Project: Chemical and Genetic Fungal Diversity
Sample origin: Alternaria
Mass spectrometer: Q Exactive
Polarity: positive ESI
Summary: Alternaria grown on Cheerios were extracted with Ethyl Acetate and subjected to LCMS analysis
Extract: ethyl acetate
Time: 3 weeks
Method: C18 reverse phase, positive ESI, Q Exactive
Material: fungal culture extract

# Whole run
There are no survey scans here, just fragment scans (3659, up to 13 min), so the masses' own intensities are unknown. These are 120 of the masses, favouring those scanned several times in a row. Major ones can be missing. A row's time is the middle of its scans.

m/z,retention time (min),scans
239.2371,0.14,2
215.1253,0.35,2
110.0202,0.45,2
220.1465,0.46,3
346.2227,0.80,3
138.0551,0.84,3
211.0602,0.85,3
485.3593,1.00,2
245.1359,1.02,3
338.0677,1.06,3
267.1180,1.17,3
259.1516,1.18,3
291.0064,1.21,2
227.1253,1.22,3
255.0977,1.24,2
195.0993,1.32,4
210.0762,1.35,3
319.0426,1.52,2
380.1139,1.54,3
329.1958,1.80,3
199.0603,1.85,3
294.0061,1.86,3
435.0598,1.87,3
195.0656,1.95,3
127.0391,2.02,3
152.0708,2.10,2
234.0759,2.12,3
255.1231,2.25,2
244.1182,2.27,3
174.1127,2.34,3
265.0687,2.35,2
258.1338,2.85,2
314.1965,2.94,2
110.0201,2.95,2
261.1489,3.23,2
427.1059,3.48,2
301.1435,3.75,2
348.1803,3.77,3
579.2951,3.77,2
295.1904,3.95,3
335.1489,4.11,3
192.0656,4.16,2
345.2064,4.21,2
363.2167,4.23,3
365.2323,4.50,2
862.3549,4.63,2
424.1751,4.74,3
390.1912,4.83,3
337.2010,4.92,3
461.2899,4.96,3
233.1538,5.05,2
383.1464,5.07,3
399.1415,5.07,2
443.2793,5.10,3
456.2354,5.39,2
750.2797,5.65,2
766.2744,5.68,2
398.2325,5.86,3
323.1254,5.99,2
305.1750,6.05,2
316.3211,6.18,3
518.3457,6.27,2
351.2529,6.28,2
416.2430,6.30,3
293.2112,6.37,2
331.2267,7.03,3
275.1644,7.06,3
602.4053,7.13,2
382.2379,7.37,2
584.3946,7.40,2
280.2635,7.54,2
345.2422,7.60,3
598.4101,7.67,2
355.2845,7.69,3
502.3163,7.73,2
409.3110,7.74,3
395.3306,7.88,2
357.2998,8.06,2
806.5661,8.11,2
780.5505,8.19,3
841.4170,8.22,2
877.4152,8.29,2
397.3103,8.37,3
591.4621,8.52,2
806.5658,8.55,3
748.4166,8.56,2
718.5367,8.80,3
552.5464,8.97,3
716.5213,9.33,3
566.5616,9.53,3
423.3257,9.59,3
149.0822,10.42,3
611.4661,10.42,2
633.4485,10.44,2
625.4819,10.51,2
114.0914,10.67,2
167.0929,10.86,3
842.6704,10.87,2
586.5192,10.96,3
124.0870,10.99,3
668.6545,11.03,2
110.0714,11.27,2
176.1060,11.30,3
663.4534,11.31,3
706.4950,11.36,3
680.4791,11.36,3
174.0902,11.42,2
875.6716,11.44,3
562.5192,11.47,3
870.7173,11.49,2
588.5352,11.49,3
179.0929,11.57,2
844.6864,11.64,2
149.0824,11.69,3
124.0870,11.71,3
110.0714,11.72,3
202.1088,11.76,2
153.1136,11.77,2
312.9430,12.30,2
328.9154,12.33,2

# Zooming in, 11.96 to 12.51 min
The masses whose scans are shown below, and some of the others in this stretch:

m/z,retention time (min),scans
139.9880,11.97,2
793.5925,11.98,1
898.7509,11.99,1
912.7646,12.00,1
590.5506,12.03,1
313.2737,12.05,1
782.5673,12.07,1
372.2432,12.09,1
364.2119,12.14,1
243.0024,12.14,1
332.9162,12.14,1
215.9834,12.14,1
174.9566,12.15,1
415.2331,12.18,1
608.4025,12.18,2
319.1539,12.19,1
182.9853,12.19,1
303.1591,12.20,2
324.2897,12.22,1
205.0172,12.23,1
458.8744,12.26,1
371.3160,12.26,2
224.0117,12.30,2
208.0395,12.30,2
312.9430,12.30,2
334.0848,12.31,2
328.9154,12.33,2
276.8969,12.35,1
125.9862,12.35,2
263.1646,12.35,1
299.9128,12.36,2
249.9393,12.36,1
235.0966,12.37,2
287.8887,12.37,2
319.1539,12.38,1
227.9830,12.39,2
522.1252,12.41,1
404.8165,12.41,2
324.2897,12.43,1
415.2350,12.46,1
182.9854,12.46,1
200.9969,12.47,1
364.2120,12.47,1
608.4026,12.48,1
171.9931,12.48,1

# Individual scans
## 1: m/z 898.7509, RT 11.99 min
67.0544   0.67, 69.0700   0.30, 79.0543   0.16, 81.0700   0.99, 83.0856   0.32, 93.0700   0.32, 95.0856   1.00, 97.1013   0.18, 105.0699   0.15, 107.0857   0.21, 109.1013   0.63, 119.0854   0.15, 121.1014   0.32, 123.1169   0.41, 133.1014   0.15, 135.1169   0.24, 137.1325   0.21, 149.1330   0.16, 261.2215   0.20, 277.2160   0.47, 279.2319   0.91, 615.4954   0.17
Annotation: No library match. Formula: undetermined. Fragments with one fitting formula: 149.1330 C11H17+, 137.1325 C10H17+, 135.1169 C10H15+, 133.1014 C10H13+, 123.1169 C9H15+, 121.1014 C9H13+, 119.0854 C9H11+, 109.1013 C8H13+, 107.0857 C8H11+, 105.0699 C8H9+, 97.1013 C7H13+, 95.0856 C7H11+, 93.0700 C7H9+, 83.0856 C6H11+, 81.0700 C6H9+, 79.0543 C6H7+, 69.0700 C5H9+, 67.0544 C5H7+.

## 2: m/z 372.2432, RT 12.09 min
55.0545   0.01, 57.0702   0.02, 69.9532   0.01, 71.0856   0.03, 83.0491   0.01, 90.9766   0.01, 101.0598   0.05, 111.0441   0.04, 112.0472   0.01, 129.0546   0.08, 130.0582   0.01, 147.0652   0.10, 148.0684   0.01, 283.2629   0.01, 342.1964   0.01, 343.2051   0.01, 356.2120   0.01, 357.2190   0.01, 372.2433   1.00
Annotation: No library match. Formula: undetermined. Fragments with one fitting formula: 147.0652 C6H11O4+, 129.0546 C6H9O3+, 111.0441 C6H7O2+, 101.0598 C5H9O2+, 83.0491 C5H7O+, 71.0856 C5H11+, 57.0702 C4H9+, 55.0545 C4H7+.

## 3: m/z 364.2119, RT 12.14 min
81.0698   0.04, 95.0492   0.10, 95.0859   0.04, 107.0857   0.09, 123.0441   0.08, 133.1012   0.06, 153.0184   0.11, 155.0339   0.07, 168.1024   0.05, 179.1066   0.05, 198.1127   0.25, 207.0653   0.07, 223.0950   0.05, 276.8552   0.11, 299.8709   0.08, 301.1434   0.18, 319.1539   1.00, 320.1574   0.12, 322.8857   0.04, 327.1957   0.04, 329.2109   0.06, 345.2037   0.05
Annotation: Tentative composition C20H30NO5+.
Peak formulas, by exact mass: 81.0698 C6H9+; 95.0492 C6H7O+; 95.0859 C7H11+; 107.0857 C8H11+; 123.0441 C7H7O2+; 133.1012 C10H13+; 153.0184 C7H5O4+; 155.0339 C7H7O4+; 168.1024 C9H14NO2+; 179.1066 C11H15O2+; 198.1127 C10H16NO3+; 207.0653 C11H11O4+; 301.1434 C18H21O4+; 319.1539 C18H23O5+ loss of C2H7N

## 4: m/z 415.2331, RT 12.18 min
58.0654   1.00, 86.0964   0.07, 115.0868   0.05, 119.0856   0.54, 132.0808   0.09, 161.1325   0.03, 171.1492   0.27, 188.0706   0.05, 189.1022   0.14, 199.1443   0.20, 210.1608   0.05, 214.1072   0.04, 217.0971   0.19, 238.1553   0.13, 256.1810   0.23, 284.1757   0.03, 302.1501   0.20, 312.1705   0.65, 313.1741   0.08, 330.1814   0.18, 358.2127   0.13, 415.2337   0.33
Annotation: [M+H]+ of C22H30N4O4. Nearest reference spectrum Tentoxin, CC(C)CC1NC(=O)C(C)N(C)C(=O)CNC(=O)C(=Cc2ccccc2)N(C)C1=O; the fit is partial, so an isomer is as likely.
Peak formulas, by exact mass: 58.0654 C3H8N+; 86.0964 C5H12N+; 115.0868 C5H11N2O+; 132.0808 C9H10N+; 171.1492 C9H19N2O+; 188.0706 C11H10NO2+; 189.1022 C11H13N2O+; 199.1443 C10H19N2O2+; 210.1608 C11H20N3O+; 217.0971 C12H13N2O2+; 238.1553 C12H20N3O2+; 256.1810 C16H22N3+; 284.1757 C17H22N3O+; 302.1501 C16H20N3O3+; 312.1705 C18H22N3O2+; 330.1814 C18H24N3O3+ loss of C4H7NO; 358.2127 C20H28N3O3+ loss of C2H3NO; 415.2337 C22H31N4O4+ (precursor)

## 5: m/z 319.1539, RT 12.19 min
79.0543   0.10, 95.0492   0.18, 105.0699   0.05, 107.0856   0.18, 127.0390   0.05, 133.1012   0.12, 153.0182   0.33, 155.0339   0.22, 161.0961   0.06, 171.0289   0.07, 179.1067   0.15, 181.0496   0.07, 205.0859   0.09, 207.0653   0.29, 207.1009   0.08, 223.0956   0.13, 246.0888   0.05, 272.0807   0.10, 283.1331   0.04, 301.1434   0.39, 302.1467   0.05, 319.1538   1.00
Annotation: Ion formula C18H23O5+; adduct and structure open.
Peak formulas, by exact mass: 79.0543 C6H7+; 95.0492 C6H7O+; 105.0699 C8H9+; 107.0856 C8H11+; 127.0390 C6H7O3+; 133.1012 C10H13+; 153.0182 C7H5O4+; 155.0339 C7H7O4+; 161.0961 C11H13O+; 171.0289 C7H7O5+; 179.1067 C11H15O2+; 181.0496 C9H9O4+; 205.0859 C12H13O3+; 207.0653 C11H11O4+; 207.1009 C12H15O3+; 246.0888 C14H14O4+•; 283.1331 C18H19O3+ loss of 2 H2O; 301.1434 C18H21O4+ loss of H2O; 319.1538 C18H23O5+ (precursor)

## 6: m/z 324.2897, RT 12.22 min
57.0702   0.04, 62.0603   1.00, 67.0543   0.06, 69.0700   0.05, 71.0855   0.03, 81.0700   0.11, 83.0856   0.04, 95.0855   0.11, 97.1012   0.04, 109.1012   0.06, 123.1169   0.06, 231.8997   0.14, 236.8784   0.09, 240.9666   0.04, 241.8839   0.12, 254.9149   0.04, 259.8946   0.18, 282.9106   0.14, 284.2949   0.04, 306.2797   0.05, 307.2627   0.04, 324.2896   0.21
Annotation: [M+H]+ of NAE 18:2, C20H37NO2 (rule-based lipid annotation). Double-bond position and branching are not determined.
Peak formulas, by exact mass: 62.0603 C2H8NO+; 67.0543 C5H7+; 69.0700 C5H9+; 81.0700 C6H9+; 95.0855 C7H11+; 109.1012 C8H13+; 123.1169 C9H15+; 306.2797 C20H36NO+ loss of H2O; 307.2627 C20H35O2+ loss of NH3; 324.2896 C20H38NO2+ (precursor)

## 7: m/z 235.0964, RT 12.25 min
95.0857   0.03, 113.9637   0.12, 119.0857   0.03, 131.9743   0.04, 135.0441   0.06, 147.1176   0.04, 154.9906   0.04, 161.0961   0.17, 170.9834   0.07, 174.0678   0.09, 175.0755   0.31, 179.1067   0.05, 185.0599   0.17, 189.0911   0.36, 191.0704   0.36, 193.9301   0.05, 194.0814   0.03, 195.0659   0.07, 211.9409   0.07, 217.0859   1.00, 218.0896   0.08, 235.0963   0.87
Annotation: C13H15O4+; most likely C13H14O4 as [M+H]+. No structure assigned.
Peak formulas, by exact mass: 135.0441 C8H7O2+; 161.0961 C11H13O+ loss of C2H2O3; 175.0755 C11H11O2+ loss of C2H4O2; 179.1067 C11H15O2+ loss of C2O2; 185.0599 C12H9O2+; 189.0911 C12H13O2+ loss of CH2O2; 191.0704 C11H11O3+ loss of C2H4O; 195.0659 C10H11O4+ loss of C3H4; 217.0859 C13H13O3+ loss of H2O; 235.0963 C13H15O4+ (precursor)

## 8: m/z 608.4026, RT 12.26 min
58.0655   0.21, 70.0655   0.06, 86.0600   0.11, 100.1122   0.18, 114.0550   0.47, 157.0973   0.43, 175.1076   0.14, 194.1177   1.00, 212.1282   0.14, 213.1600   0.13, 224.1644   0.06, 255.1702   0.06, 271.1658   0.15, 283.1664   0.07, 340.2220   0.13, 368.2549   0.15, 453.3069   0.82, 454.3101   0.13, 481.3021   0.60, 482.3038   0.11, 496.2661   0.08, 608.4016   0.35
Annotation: C31H54N5O7+; most likely C31H53N5O7 as [M+H]+. No structure assigned. Likely class: Peptidomimetics.
Structure candidates for C31H53N5O7 [M+H]+, most likely first: CCC(C)C1NC(=O)C2CCCN2C(=O)C(C(C)CC)OC(=O)CCNC(=O)C(C)N(C)C(=O)C(C(C)CC)N(C)C1=O: 7%; CCC(C)C1N=C(O)C2CCCN2C(=O)C(CC(C)C)OC(=O)CCN=C(O)C(C)N(C)C(=O)C(C(C)CC)N(C)C1=O: 6%; other: 87%
Peak formulas, by exact mass: 58.0655 C3H8N+; 70.0655 C4H8N+; 86.0600 C4H8NO+; 100.1122 C6H14N+; 114.0550 C5H8NO2+; 157.0973 C7H13N2O2+; 175.1076 C7H15N2O3+; 194.1177 C11H16NO2+; 212.1282 C11H18NO3+; 213.1600 C11H21N2O2+; 224.1644 C13H22NO2+; 255.1702 C13H23N2O3+; 271.1658 C13H23N2O4+; 283.1664 C14H23N2O4+; 368.2549 C19H34N3O4+; 453.3069 C23H41N4O5+; 481.3021 C24H41N4O6+; 608.4016 C31H54N5O7+ (precursor)

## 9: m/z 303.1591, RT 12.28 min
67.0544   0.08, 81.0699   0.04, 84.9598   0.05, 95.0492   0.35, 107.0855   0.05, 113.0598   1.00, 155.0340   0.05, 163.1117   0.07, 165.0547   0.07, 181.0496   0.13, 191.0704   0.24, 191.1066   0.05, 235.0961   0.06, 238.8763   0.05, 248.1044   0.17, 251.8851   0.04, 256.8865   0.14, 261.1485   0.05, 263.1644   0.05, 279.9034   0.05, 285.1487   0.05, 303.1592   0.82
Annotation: Ion formula C18H23O4+; adduct and structure open.
Peak formulas, by exact mass: 67.0544 C5H7+; 95.0492 C6H7O+; 107.0855 C8H11+; 113.0598 C6H9O2+; 155.0340 C7H7O4+; 163.1117 C11H15O+; 165.0547 C9H9O3+; 181.0496 C9H9O4+; 191.0704 C11H11O3+; 191.1066 C12H15O2+; 235.0961 C13H15O4+ loss of C5H8; 248.1044 C14H16O4+•; 261.1485 C16H21O3+ loss of C2H2O; 285.1487 C18H21O3+ loss of H2O; 303.1592 C18H23O4+ (precursor)

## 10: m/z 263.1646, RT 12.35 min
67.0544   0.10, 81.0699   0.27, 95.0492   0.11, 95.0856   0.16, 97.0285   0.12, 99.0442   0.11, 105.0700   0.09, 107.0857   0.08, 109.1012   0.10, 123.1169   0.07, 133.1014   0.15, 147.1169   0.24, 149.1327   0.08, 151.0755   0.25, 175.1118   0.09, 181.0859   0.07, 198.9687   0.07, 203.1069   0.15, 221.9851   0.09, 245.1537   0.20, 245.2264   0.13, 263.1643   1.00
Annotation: Ion formula C16H23O3+; adduct and structure open.
Structure candidates for C16H24O4 [M+H-H2O]+, most likely first: CC1CCCC=CC2CC(O)CC2C(O)C=CC(=O)O1: 28%; other: 72%
Peak formulas, by exact mass: 67.0544 C5H7+; 81.0699 C6H9+; 95.0492 C6H7O+; 95.0856 C7H11+; 97.0285 C5H5O2+; 99.0442 C5H7O2+; 105.0700 C8H9+; 107.0857 C8H11+; 109.1012 C8H13+; 123.1169 C9H15+; 133.1014 C10H13+; 147.1169 C11H15+; 149.1327 C11H17+; 151.0755 C9H11O2+; 175.1118 C12H15O+ loss of C4H8O2; 181.0859 C10H13O3+ loss of C6H10; 203.1069 C13H15O2+ loss of C3H8O; 245.1537 C16H21O2+ loss of H2O; 263.1643 C16H23O3+ (precursor)

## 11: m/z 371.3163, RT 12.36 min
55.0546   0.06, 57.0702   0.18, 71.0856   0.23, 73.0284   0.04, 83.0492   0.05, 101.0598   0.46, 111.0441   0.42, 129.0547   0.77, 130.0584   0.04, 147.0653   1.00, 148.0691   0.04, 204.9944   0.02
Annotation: C22H42O4, seen as [M+H]+. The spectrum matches Di(2-ethylhexyl) adipate, CCCCC(CC)COC(=O)CCCCC(=O)OCC(CC)CCCC (MSI level 2).
Peak formulas, by exact mass: 55.0546 C4H7+; 57.0702 C4H9+ (*CCCC); 71.0856 C5H11+; 101.0598 C5H9O2+; 111.0441 C6H7O2+; 129.0547 C6H9O3+; 147.0653 C6H11O4+

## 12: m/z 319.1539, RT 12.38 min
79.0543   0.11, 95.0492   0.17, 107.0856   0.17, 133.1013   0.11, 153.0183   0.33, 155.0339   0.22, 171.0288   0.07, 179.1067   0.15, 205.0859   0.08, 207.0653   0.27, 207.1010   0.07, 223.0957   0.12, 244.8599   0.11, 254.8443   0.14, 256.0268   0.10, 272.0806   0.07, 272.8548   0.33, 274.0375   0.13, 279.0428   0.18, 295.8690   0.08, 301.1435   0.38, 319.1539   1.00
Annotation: C18H23O5+; most likely C18H22O5 as [M+H]+. No structure assigned.
Peak formulas, by exact mass: 79.0543 C6H7+; 95.0492 C6H7O+; 107.0856 C8H11+; 133.1013 C10H13+; 153.0183 C7H5O4+; 155.0339 C7H7O4+; 171.0288 C7H7O5+; 179.1067 C11H15O2+; 205.0859 C12H13O3+; 207.0653 C11H11O4+; 207.1010 C12H15O3+; 223.0957 C12H15O4+ loss of C6H8O; 301.1435 C18H21O4+ loss of H2O; 319.1539 C18H23O5+ (precursor)

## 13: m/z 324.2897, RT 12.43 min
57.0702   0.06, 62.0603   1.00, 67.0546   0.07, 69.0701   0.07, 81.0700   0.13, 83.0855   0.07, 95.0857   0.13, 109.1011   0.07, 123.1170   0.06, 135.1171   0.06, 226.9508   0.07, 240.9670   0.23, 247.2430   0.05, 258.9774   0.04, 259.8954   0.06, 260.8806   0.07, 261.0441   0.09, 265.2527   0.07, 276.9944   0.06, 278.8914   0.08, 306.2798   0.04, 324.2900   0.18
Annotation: Fragments are those of a N-acylethanolamine. Mass fits NAE 18:2, C20H37NO2, as [M+H]+. Double-bond position and branching are not determined.
Peak formulas, by exact mass: 57.0702 C4H9+; 62.0603 C2H8NO+; 67.0546 C5H7+; 69.0701 C5H9+; 81.0700 C6H9+; 83.0855 C6H11+; 95.0857 C7H11+; 109.1011 C8H13+; 123.1170 C9H15+; 135.1171 C10H15+; 247.2430 C18H31+ loss of C2H7NO2; 265.2527 C18H33O+ loss of C2H5NO; 306.2798 C20H36NO+ loss of H2O; 324.2900 C20H38NO2+ (precursor)

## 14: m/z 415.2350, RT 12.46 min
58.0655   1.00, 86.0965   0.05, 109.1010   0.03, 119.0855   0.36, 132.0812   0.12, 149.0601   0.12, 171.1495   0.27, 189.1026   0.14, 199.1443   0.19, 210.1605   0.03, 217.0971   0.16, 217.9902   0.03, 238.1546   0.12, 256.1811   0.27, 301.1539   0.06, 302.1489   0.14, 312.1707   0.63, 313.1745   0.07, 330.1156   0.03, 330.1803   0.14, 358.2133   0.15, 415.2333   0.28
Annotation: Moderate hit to Tentoxin, CC(C)CC1NC(=O)C(C)N(C)C(=O)CNC(=O)C(=Cc2ccccc2)N(C)C1=O; C22H30N4O4 as [M+H]+. The formula is firmer than the structure.
Peak formulas, by exact mass: 58.0655 C3H8N+; 86.0965 C5H12N+; 132.0812 C9H10N+; 171.1495 C9H19N2O+; 189.1026 C11H13N2O+; 199.1443 C10H19N2O2+; 210.1605 C11H20N3O+; 217.0971 C12H13N2O2+; 238.1546 C12H20N3O2+; 256.1811 C16H22N3+; 301.1539 C17H21N2O3+; 312.1707 C18H22N3O2+; 330.1803 C18H24N3O3+ loss of C4H7NO; 358.2133 C20H28N3O3+ loss of C2H3NO; 415.2333 C22H31N4O4+ (precursor)

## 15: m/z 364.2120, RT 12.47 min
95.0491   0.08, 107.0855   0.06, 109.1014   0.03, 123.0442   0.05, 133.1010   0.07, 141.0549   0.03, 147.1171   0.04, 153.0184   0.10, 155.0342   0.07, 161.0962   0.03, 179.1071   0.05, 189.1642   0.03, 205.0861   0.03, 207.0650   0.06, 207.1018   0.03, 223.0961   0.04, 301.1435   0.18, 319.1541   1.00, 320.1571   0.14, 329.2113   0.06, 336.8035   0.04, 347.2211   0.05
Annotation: Ion formula C20H30NO5+; adduct and structure open.
Peak formulas, by exact mass: 95.0491 C6H7O+; 107.0855 C8H11+; 123.0442 C7H7O2+; 133.1010 C10H13+; 153.0184 C7H5O4+; 155.0342 C7H7O4+; 179.1071 C11H15O2+; 207.0650 C11H11O4+; 223.0961 C12H15O4+; 301.1435 C18H21O4+; 319.1541 C18H23O5+ loss of C2H7N

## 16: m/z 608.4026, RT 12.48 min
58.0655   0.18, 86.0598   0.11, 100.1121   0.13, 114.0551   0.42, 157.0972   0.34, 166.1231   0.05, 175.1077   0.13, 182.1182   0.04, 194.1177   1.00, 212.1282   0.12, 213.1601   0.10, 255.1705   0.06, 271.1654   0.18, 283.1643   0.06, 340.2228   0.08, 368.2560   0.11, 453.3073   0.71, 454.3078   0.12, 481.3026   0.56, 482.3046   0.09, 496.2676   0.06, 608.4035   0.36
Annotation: C31H54N5O7+; most likely C31H53N5O7 as [M+H]+. No structure assigned.
Structure candidates for C31H53N5O7 [M+H]+, most likely first: CCC(C)C1NC(=O)C2CCCN2C(=O)C(C(C)CC)OC(=O)CCNC(=O)C(C)N(C)C(=O)C(C(C)CC)N(C)C1=O: 7%; CCC(C)C1N=C(O)C2CCCN2C(=O)C(CC(C)C)OC(=O)CCN=C(O)C(C)N(C)C(=O)C(C(C)CC)N(C)C1=O: 6%; other: 87%
Peak formulas, by exact mass: 58.0655 C3H8N+; 86.0598 C4H8NO+; 100.1121 C6H14N+; 114.0551 C5H8NO2+; 157.0972 C7H13N2O2+; 166.1231 C10H16NO+; 175.1077 C7H15N2O3+; 194.1177 C11H16NO2+; 212.1282 C11H18NO3+; 213.1601 C11H21N2O2+; 255.1705 C13H23N2O3+; 271.1654 C13H23N2O4+; 340.2228 C17H30N3O4+; 453.3073 C23H41N4O5+; 481.3026 C24H41N4O6+; 608.4035 C31H54N5O7+ (precursor)

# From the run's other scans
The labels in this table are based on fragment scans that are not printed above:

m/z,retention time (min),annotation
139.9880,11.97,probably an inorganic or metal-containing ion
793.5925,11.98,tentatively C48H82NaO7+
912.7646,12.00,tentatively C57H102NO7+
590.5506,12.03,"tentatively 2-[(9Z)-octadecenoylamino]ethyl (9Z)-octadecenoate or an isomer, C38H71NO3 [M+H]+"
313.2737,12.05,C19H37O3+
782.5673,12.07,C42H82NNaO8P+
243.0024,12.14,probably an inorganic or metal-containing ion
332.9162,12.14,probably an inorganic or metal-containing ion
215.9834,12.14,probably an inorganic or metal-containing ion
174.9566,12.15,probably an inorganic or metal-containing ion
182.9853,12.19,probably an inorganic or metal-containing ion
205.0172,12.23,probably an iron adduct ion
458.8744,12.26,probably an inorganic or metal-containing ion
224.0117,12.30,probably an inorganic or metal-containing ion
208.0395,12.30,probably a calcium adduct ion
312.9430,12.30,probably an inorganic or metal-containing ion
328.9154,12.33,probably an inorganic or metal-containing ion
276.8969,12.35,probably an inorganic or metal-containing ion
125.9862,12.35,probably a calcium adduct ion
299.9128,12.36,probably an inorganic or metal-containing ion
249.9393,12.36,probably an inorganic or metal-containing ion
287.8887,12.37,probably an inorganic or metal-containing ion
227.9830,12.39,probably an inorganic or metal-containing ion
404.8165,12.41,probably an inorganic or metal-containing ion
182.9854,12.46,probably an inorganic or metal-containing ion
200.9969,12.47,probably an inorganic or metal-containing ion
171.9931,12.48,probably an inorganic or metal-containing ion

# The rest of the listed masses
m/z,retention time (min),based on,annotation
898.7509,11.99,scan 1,unknown
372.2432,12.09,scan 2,unknown
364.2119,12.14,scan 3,tentatively C20H30NO5+
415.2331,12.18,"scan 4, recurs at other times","tentatively Tentoxin or an isomer, C22H30N4O4 [M+H]+ (perhaps background, or a peak's tail)"
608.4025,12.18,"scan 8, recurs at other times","probably C31H53N5O7 [M+H]+ (perhaps background, or a peak's tail)"
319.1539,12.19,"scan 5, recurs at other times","C18H23O5+ (perhaps background, or a peak's tail)"
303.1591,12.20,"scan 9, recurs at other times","C18H23O4+ (perhaps background, or a peak's tail)"
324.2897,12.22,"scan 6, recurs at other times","NAE 18:2, C20H37NO2 [M+H]+ (perhaps background, or a peak's tail)"
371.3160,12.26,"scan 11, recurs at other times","putatively Di(2-ethylhexyl) adipate, C22H42O4 [M+H]+, usually a lab contaminant (perhaps background, or a peak's tail)"
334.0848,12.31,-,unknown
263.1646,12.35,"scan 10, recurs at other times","C16H23O3+ (perhaps background, or a peak's tail)"
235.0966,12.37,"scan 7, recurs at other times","probably C13H14O4 [M+H]+ (perhaps background, or a peak's tail)"
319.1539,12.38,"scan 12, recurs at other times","probably C18H22O5 [M+H]+ (perhaps background, or a peak's tail)"
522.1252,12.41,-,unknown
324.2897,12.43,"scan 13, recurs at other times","NAE 18:2, C20H37NO2 [M+H]+ (perhaps background, or a peak's tail)"
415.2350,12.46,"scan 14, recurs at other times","tentatively Tentoxin or an isomer, C22H30N4O4 [M+H]+ (perhaps background, or a peak's tail)"
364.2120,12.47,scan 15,C20H30NO5+
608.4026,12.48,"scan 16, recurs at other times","probably C31H53N5O7 [M+H]+ (perhaps background, or a peak's tail)"